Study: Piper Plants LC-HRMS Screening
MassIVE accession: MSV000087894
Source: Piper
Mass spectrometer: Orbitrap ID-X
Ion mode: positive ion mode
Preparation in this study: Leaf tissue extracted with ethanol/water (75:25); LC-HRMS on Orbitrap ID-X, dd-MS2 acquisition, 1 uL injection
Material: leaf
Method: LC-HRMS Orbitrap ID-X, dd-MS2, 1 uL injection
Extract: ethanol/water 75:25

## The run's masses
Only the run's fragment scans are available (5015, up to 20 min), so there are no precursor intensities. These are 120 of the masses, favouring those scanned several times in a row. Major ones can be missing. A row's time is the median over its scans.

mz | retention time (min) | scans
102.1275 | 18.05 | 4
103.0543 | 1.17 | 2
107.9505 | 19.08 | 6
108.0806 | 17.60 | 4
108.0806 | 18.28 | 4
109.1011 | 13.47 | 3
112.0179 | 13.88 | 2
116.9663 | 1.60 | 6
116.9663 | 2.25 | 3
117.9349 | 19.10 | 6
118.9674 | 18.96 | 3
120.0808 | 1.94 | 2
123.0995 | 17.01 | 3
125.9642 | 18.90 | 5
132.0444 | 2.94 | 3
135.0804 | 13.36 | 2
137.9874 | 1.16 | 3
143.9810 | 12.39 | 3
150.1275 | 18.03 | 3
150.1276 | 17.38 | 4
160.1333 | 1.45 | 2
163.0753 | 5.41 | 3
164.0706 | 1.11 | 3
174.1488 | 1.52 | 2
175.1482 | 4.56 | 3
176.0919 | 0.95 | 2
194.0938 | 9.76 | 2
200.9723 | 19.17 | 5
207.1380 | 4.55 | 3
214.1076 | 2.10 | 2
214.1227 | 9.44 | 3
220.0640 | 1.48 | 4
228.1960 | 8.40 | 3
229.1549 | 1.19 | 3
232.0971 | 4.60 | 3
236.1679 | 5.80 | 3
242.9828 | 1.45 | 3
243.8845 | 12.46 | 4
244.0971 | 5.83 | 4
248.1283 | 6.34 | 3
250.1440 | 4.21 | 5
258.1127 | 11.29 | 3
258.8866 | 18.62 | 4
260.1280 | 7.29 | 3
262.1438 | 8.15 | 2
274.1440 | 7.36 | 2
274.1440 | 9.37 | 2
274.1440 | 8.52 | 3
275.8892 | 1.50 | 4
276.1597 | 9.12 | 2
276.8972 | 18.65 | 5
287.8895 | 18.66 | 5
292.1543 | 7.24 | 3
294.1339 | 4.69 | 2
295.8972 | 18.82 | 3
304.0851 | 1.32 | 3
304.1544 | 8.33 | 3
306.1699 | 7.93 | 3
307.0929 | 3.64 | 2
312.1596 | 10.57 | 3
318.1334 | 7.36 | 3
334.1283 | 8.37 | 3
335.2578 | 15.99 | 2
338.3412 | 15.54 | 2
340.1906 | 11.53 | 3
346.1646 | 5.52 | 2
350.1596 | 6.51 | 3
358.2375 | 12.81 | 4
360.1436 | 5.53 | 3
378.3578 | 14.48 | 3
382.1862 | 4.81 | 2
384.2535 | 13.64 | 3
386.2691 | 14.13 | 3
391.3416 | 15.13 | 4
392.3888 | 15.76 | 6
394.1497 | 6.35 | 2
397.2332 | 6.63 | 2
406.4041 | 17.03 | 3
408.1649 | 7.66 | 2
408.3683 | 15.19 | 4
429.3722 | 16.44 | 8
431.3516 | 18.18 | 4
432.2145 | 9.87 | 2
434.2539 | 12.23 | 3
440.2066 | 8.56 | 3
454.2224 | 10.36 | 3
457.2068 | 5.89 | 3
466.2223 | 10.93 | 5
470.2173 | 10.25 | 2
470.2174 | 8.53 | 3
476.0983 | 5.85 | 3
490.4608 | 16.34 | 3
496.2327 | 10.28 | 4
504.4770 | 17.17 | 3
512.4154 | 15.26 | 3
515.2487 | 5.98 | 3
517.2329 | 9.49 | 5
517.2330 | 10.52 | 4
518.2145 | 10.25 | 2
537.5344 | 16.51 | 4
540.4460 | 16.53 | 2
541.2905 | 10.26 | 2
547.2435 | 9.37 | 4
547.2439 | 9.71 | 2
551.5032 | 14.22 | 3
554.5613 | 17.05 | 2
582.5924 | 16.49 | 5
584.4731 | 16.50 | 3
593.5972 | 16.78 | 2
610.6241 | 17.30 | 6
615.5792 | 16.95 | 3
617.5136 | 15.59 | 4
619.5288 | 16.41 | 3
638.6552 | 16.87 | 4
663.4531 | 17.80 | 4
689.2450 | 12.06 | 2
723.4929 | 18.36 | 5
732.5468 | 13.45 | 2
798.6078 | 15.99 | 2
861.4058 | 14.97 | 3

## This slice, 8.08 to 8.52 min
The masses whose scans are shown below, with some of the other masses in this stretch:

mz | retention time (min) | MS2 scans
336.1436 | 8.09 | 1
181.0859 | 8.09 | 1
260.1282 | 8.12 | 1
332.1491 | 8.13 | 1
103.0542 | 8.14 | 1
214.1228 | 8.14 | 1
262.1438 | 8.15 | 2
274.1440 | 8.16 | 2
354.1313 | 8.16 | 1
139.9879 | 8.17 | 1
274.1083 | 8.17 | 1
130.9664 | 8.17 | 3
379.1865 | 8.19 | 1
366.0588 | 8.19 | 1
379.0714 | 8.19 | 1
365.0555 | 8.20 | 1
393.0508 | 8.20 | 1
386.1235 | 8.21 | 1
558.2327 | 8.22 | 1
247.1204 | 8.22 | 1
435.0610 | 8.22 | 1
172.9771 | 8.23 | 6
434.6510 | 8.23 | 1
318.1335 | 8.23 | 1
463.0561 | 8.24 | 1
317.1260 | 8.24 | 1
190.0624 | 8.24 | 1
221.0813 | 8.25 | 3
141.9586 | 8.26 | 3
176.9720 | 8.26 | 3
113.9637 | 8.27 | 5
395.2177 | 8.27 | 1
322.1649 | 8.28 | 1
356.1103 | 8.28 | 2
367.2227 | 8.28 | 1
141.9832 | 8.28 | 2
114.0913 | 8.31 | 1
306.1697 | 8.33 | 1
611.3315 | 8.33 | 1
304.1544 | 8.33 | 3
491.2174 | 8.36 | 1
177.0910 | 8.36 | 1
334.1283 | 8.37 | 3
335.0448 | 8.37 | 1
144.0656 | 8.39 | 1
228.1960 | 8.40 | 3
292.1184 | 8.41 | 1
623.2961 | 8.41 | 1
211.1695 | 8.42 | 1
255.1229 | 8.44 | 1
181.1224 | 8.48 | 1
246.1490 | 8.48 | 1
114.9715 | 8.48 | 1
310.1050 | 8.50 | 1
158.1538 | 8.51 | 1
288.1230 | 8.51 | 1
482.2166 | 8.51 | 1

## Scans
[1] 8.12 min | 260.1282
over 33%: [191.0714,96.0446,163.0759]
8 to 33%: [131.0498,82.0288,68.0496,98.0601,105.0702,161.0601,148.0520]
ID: C15H18NO3+; most likely C15H17NO3 as [M+H]+. No structure assigned. Class: Cinnamic acids and derivatives.
Peaks:
  68.0496: C4H6N+
  82.0288: C4H4NO+
  96.0446: C5H6NO+
  98.0601: C5H8NO+
  105.0702: C8H9+
  131.0498: C9H7O+
  161.0601: C10H9O2+
  163.0759: C10H11O2+
Possible structures for C15H17NO3 [M+H]+ (probability):
  COc1ccc(C=CC(=O)N2CC=CC2)cc1OC (in silico), p=12%
  none of these, p=88%

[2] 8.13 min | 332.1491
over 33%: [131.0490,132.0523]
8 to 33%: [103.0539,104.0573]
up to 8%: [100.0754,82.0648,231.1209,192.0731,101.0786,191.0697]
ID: Tentative composition C18H22NO5+.
Peaks:
  100.0754: C5H10NO+
  103.0539: C8H7+
  131.0490: C9H7O+

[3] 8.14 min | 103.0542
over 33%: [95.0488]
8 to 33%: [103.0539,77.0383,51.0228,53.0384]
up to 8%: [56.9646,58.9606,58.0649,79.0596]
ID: The ion is C8H7+. May be an in-source fragment. Much of the strong signal is not assigned to this ion.

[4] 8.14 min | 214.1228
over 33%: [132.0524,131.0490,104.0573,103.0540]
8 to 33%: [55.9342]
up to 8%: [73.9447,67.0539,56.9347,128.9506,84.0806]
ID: Tentative composition C14H16NO+. Much of the strong signal is not assigned to this ion.

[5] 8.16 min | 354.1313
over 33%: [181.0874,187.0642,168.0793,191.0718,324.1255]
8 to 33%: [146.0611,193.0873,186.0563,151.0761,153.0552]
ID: Tentative composition C18H21NNaO5+. Another ion of the same compound would help confirm this.

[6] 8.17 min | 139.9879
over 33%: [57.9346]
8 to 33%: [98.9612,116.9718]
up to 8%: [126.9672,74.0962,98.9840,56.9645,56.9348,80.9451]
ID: Reads as inorganic or metal-containing ion.

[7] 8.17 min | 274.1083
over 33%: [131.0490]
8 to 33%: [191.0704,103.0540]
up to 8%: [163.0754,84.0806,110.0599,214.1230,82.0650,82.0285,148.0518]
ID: Tentative composition C15H16NO4+.
Peaks:
  84.0806: C5H10N+
  103.0540: C8H7+
  110.0599: C6H8NO+
  131.0490: C9H7O+
  163.0754: C10H11O2+
  191.0704: C11H11O3+

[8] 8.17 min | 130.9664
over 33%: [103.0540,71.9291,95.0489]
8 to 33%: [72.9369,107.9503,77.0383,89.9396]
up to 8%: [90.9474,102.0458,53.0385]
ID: Reads as inorganic or metal-containing ion. This scan alone may not settle the call.

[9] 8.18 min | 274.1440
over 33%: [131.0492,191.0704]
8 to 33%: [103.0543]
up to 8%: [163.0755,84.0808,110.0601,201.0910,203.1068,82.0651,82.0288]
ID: The ion is C16H20NO3+.
Peaks:
  84.0808: C5H10N+
  103.0543: C8H7+
  110.0601: C6H8NO+
  131.0492: C9H7O+
  163.0755: C10H11O2+
  191.0704: C11H11O3+

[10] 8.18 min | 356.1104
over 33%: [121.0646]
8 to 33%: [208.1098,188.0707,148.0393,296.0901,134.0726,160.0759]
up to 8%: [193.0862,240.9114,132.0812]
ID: Ranked ion formulas (unconfirmed): C12H23NO9P+ 0.67; C17H19NNaO6+ 0.15. The first would be C12H22NO9P as [M+H]+. If C12H23NO9P+: assigned product ions: 208.1098 C8H19NO3P+, 193.0862 C11H13O3+, 188.0707 C11H10NO2+, 160.0759 C10H10NO+, 148.0393 C8H6NO2+, 121.0646 C8H9O+. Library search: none.

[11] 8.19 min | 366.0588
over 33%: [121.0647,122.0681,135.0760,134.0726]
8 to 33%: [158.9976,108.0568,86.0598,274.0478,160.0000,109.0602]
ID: Small ions: 121.0647 C8H9O+, 86.0598 C4H8NO+. Formula: undetermined. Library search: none.

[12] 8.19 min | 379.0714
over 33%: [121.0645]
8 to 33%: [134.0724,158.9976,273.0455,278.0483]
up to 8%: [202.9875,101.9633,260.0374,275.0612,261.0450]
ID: Small ions: 121.0645 C8H9O+. Ranked ion formulas (unconfirmed): C15H15N4O6S+ 0.12. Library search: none.

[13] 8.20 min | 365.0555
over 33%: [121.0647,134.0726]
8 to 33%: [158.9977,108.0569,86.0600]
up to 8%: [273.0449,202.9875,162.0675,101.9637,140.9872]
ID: Small ions: 121.0647 C8H9O+, 86.0600 C4H8NO+. Ranked ion formulas (unconfirmed): C14H13N4O6S+ 0.17. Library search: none.

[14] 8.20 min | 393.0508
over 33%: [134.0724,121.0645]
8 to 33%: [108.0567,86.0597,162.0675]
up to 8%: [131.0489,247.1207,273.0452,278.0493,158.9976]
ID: Level 4: C18H11F3N2O3S | [M+H]+.
Peaks:
  86.0597: C4H8NO+
  108.0567: C7H8O+•
  121.0645: C8H9O+
  131.0489: C9H7O+
  134.0724: C9H10O+•

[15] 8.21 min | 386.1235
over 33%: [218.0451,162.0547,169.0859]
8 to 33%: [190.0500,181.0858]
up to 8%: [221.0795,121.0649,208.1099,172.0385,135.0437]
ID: Tentative composition C20H20NO7+.
Peaks:
  121.0649: C8H9O+
  135.0437: C8H7O2+
  162.0547: C9H8NO2+
  169.0859: C9H13O3+
  172.0385: C10H6NO2+
  181.0858: C10H13O3+
  190.0500: C10H8NO3+
  218.0451: C11H8NO4+
  221.0795: C12H13O4+

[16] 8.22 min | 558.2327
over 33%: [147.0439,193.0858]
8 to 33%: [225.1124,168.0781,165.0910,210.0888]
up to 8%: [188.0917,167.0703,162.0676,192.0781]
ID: Ranked ion formulas (unconfirmed): C29H36NO10+ 0.76. If C29H36NO10+: assigned ions: 225.1124 C12H17O4+, 193.0858 C11H13O3+, 188.0917 C8H14NO4+, 165.0910 C10H13O2+, 147.0439 C9H7O2+. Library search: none.

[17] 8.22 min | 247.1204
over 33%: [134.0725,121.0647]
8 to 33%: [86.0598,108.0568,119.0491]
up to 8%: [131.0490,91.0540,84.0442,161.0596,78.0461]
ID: Small ions: 91.0540 C7H7+, 86.0598 C4H8NO+, 84.0442 C4H6NO+. Formula: undetermined. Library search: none.

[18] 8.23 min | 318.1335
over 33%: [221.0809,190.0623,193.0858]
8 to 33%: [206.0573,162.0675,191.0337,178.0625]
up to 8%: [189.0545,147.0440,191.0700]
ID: Piperlongumine, C17H19NO5, [M+H]+, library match (level 2). SMILES COc1cc(C=CC(=O)N2CCC=CC2=O)cc(OC)c1OC Isomers are not excluded.
Peaks:
  147.0440: C9H7O2+ coumaroyl acylium
  162.0675: C10H10O2+•
  189.0545: C11H9O3+
  190.0623: C11H10O3+•
  191.0337: C10H7O4+
  191.0700: C11H11O3+
  193.0858: C11H13O3+ (*C=Cc1cc(OC)c(OC)c(OC)c1)
  206.0573: C11H10O4+•
  221.0809: C12H13O4+ (*C(=O)C=Cc1cc(OC)c(OC)c(OC)c1)

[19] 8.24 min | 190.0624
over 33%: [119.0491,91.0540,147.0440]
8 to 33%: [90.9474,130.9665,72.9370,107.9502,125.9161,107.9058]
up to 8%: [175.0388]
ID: Small ions: 91.0540 C7H7+. Ranked ion formulas (unconfirmed): C7H13NO3P+ 0.24. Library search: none.

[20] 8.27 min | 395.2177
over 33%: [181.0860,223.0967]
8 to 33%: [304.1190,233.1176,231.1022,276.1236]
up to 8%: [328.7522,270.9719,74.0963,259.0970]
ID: Tentative composition C20H31N2O6+.
Peaks:
  74.0963: C4H12N+
  181.0860: C10H13O3+
  223.0967: C12H15O4+
  233.1176: C14H17O3+

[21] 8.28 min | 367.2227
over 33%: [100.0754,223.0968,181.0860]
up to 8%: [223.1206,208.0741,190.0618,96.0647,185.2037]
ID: Ranked ion formulas (unconfirmed): C19H31N2O5+ 0.82. The first would be C19H30N2O5 as [M+H]+. If C19H31N2O5+: fragment formulas: 223.0968 C12H15O4+, 181.0860 C10H13O3+, 100.0754 C5H10NO+. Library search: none.

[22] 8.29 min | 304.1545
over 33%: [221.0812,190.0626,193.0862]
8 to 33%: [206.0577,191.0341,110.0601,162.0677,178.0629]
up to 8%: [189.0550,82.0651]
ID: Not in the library, but it fragments like Cinoctramide (COc1cc(C=CC(=O)N2CCCCCCC2)cc(OC)c1OC) offset by -30.0470 = -C2H6. Ion C17H22NO4+, neutral C17H21NO4.
Peaks:
  82.0651: C5H8N+
  110.0601: C6H8NO+
  162.0677: C10H10O2+•
  189.0550: C11H9O3+
  190.0626: C11H10O3+•
  191.0341: C10H7O4+
  193.0862: C11H13O3+
  206.0577: C11H10O4+•
  221.0812: C12H13O4+

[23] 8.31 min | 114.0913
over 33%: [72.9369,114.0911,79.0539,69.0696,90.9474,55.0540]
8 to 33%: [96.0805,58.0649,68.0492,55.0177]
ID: C6H12NO+; most likely C6H11NO as [M+H]+. No structure assigned.
Peaks:
  55.0177: C3H3O+
  55.0540: C4H7+
  58.0649: C3H8N+
  68.0492: C4H6N+
  69.0696: C5H9+
  79.0539: C6H7+
  96.0805: C6H10N+
  114.0911: C6H12NO+ precursor
Possible structures (probability):
  Caprolactam, OC1=NCCCCC1 as [M+H]+, p=12%
  Aminocaproic acid, NCCCCCC(=O)O as [M+H-H2O]+, p=4%
  Leucine, CC(C)CC(N)C(=O)O as [M+H-H2O]+, p=4%
  3-iminohexan-2-one, CCCC(=N)C(C)=O as [M+H]+, p=3%
  none of these, p=77%

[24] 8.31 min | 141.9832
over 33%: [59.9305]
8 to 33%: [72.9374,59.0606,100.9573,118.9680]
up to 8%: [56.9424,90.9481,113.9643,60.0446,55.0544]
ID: Reads as inorganic or metal-containing ion.

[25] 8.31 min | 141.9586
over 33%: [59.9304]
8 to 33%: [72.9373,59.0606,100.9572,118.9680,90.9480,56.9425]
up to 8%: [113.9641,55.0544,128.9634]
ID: Reads as inorganic or metal-containing ion.

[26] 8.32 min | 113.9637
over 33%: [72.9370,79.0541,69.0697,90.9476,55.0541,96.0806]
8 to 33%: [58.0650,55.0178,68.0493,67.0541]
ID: Formula: undetermined. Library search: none.

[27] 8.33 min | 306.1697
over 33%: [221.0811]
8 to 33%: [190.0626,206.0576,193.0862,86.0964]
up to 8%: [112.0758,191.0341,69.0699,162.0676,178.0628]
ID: The ion is C17H24NO4+.
Peaks:
  69.0699: C5H9+
  86.0964: C5H12N+
  112.0758: C6H10NO+
  190.0626: C11H10O3+•
  191.0341: C10H7O4+
  193.0862: C11H13O3+
  206.0576: C11H10O4+•
  221.0811: C12H13O4+

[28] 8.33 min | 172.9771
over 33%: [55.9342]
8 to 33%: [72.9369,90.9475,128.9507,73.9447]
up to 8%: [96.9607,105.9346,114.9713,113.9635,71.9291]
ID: Reads as inorganic or metal-containing ion.

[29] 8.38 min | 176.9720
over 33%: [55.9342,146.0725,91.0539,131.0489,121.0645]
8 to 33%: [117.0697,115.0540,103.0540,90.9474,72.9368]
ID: Reads as inorganic or metal-containing ion. This scan alone may not settle the call.

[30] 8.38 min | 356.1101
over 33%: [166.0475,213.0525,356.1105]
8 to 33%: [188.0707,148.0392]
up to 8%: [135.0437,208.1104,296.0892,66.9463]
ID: Tentative composition C17H19NNaO6+. Another ion of the same compound would help confirm this.
Peaks:
  135.0437: C8H7O2+
  148.0392: C8H6NO2+
  166.0475: C6H9NNaO3+
  188.0707: C11H10NO2+
  213.0525: C11H10NaO3+
  296.0892: C15H15NNaO4+
  356.1105: C17H19NNaO6+ precursor

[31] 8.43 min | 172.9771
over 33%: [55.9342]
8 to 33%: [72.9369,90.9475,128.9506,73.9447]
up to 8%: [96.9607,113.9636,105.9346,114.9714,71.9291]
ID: Reads as inorganic or metal-containing ion.

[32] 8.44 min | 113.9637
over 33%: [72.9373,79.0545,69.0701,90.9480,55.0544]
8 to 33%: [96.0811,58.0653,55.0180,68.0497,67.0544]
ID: Formula: undetermined. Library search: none.

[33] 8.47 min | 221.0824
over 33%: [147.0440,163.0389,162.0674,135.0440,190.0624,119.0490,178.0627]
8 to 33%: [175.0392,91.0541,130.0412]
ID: Losses from the precursor: C2H6O to 175.0392. Small ions: 91.0541 C7H7+. Formula: undetermined. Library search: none.

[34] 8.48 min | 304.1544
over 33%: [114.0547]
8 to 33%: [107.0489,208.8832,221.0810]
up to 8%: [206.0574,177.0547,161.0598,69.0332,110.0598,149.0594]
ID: The ion is C17H22NO4+.
Peaks:
  69.0332: C4H5O+
  107.0489: C7H7O+
  110.0598: C6H8NO+
  114.0547: C5H8NO2+
  149.0594: C9H9O2+
  161.0598: C10H9O2+
  177.0547: C10H9O3+
  221.0810: C12H13O4+

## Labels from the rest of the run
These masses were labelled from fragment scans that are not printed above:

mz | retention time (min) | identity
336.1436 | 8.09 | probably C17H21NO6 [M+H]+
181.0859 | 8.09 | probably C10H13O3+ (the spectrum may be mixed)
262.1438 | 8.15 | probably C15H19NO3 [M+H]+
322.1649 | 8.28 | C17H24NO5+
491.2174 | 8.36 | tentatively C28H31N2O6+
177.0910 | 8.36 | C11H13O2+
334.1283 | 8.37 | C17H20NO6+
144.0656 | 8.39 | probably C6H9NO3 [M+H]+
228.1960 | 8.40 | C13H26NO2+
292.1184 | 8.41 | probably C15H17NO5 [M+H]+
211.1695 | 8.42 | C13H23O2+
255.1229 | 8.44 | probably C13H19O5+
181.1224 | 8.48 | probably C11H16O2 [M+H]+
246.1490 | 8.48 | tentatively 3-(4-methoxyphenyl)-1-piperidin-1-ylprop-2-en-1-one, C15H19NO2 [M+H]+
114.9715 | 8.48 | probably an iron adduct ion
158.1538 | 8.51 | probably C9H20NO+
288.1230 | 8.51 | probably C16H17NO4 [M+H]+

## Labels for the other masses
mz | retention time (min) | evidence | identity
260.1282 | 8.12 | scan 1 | probably C15H17NO3 [M+H]+
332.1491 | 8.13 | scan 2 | tentatively C18H22NO5+
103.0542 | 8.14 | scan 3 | probably C8H7+ (the spectrum may be mixed)
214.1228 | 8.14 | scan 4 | tentatively C14H16NO+ (the spectrum may be mixed)
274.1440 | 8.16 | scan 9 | C16H20NO3+
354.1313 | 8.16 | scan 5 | tentatively C18H21NNaO5+
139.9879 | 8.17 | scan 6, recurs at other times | probably an inorganic or metal-containing ion (perhaps background, or a peak's tail)
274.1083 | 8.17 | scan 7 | tentatively C15H16NO4+
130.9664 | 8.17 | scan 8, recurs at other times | probably an inorganic or metal-containing ion (perhaps background, or a peak's tail)
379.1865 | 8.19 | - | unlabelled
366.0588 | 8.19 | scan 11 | unlabelled
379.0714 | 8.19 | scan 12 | unlabelled
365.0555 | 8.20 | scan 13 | unlabelled
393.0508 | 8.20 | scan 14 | probably C18H11F3N2O3S [M+H]+
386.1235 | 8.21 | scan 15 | tentatively C20H20NO7+
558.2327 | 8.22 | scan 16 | unlabelled
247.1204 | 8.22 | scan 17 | unlabelled
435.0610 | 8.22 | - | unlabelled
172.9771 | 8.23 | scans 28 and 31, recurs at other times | probably an inorganic or metal-containing ion (perhaps background, or a peak's tail)
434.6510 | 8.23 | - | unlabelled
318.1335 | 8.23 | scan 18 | putatively Piperlongumine, C17H19NO5 [M+H]+
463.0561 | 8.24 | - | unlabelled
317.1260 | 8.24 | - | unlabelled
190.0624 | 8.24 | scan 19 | unlabelled
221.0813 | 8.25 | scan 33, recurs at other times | unlabelled (perhaps background, or a peak's tail)
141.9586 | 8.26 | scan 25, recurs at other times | probably an inorganic or metal-containing ion (perhaps background, or a peak's tail)
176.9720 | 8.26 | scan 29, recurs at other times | probably an inorganic or metal-containing ion (perhaps background, or a peak's tail)
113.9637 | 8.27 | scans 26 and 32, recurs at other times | unlabelled (perhaps background, or a peak's tail)
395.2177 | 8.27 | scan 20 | tentatively C20H31N2O6+
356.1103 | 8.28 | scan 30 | tentatively C17H19NNaO6+
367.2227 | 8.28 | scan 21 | unlabelled
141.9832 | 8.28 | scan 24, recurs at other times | probably an inorganic or metal-containing ion (perhaps background, or a peak's tail)
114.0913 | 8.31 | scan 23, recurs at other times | probably C6H11NO [M+H]+ (perhaps background, or a peak's tail)
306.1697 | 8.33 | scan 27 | C17H24NO4+
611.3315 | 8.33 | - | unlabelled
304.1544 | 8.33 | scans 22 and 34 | C17H22NO4+
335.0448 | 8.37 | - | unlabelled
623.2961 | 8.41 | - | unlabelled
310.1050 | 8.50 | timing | probably [M+Na]+ of the molecule that gives 288.1230 (C16H17NO4)
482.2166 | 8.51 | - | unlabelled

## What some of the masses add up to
- At 8.51 min, 2 masses probably come from one molecule, C16H17NO4: 288.1230 [M+H]+ and 310.1050 [M+Na]+.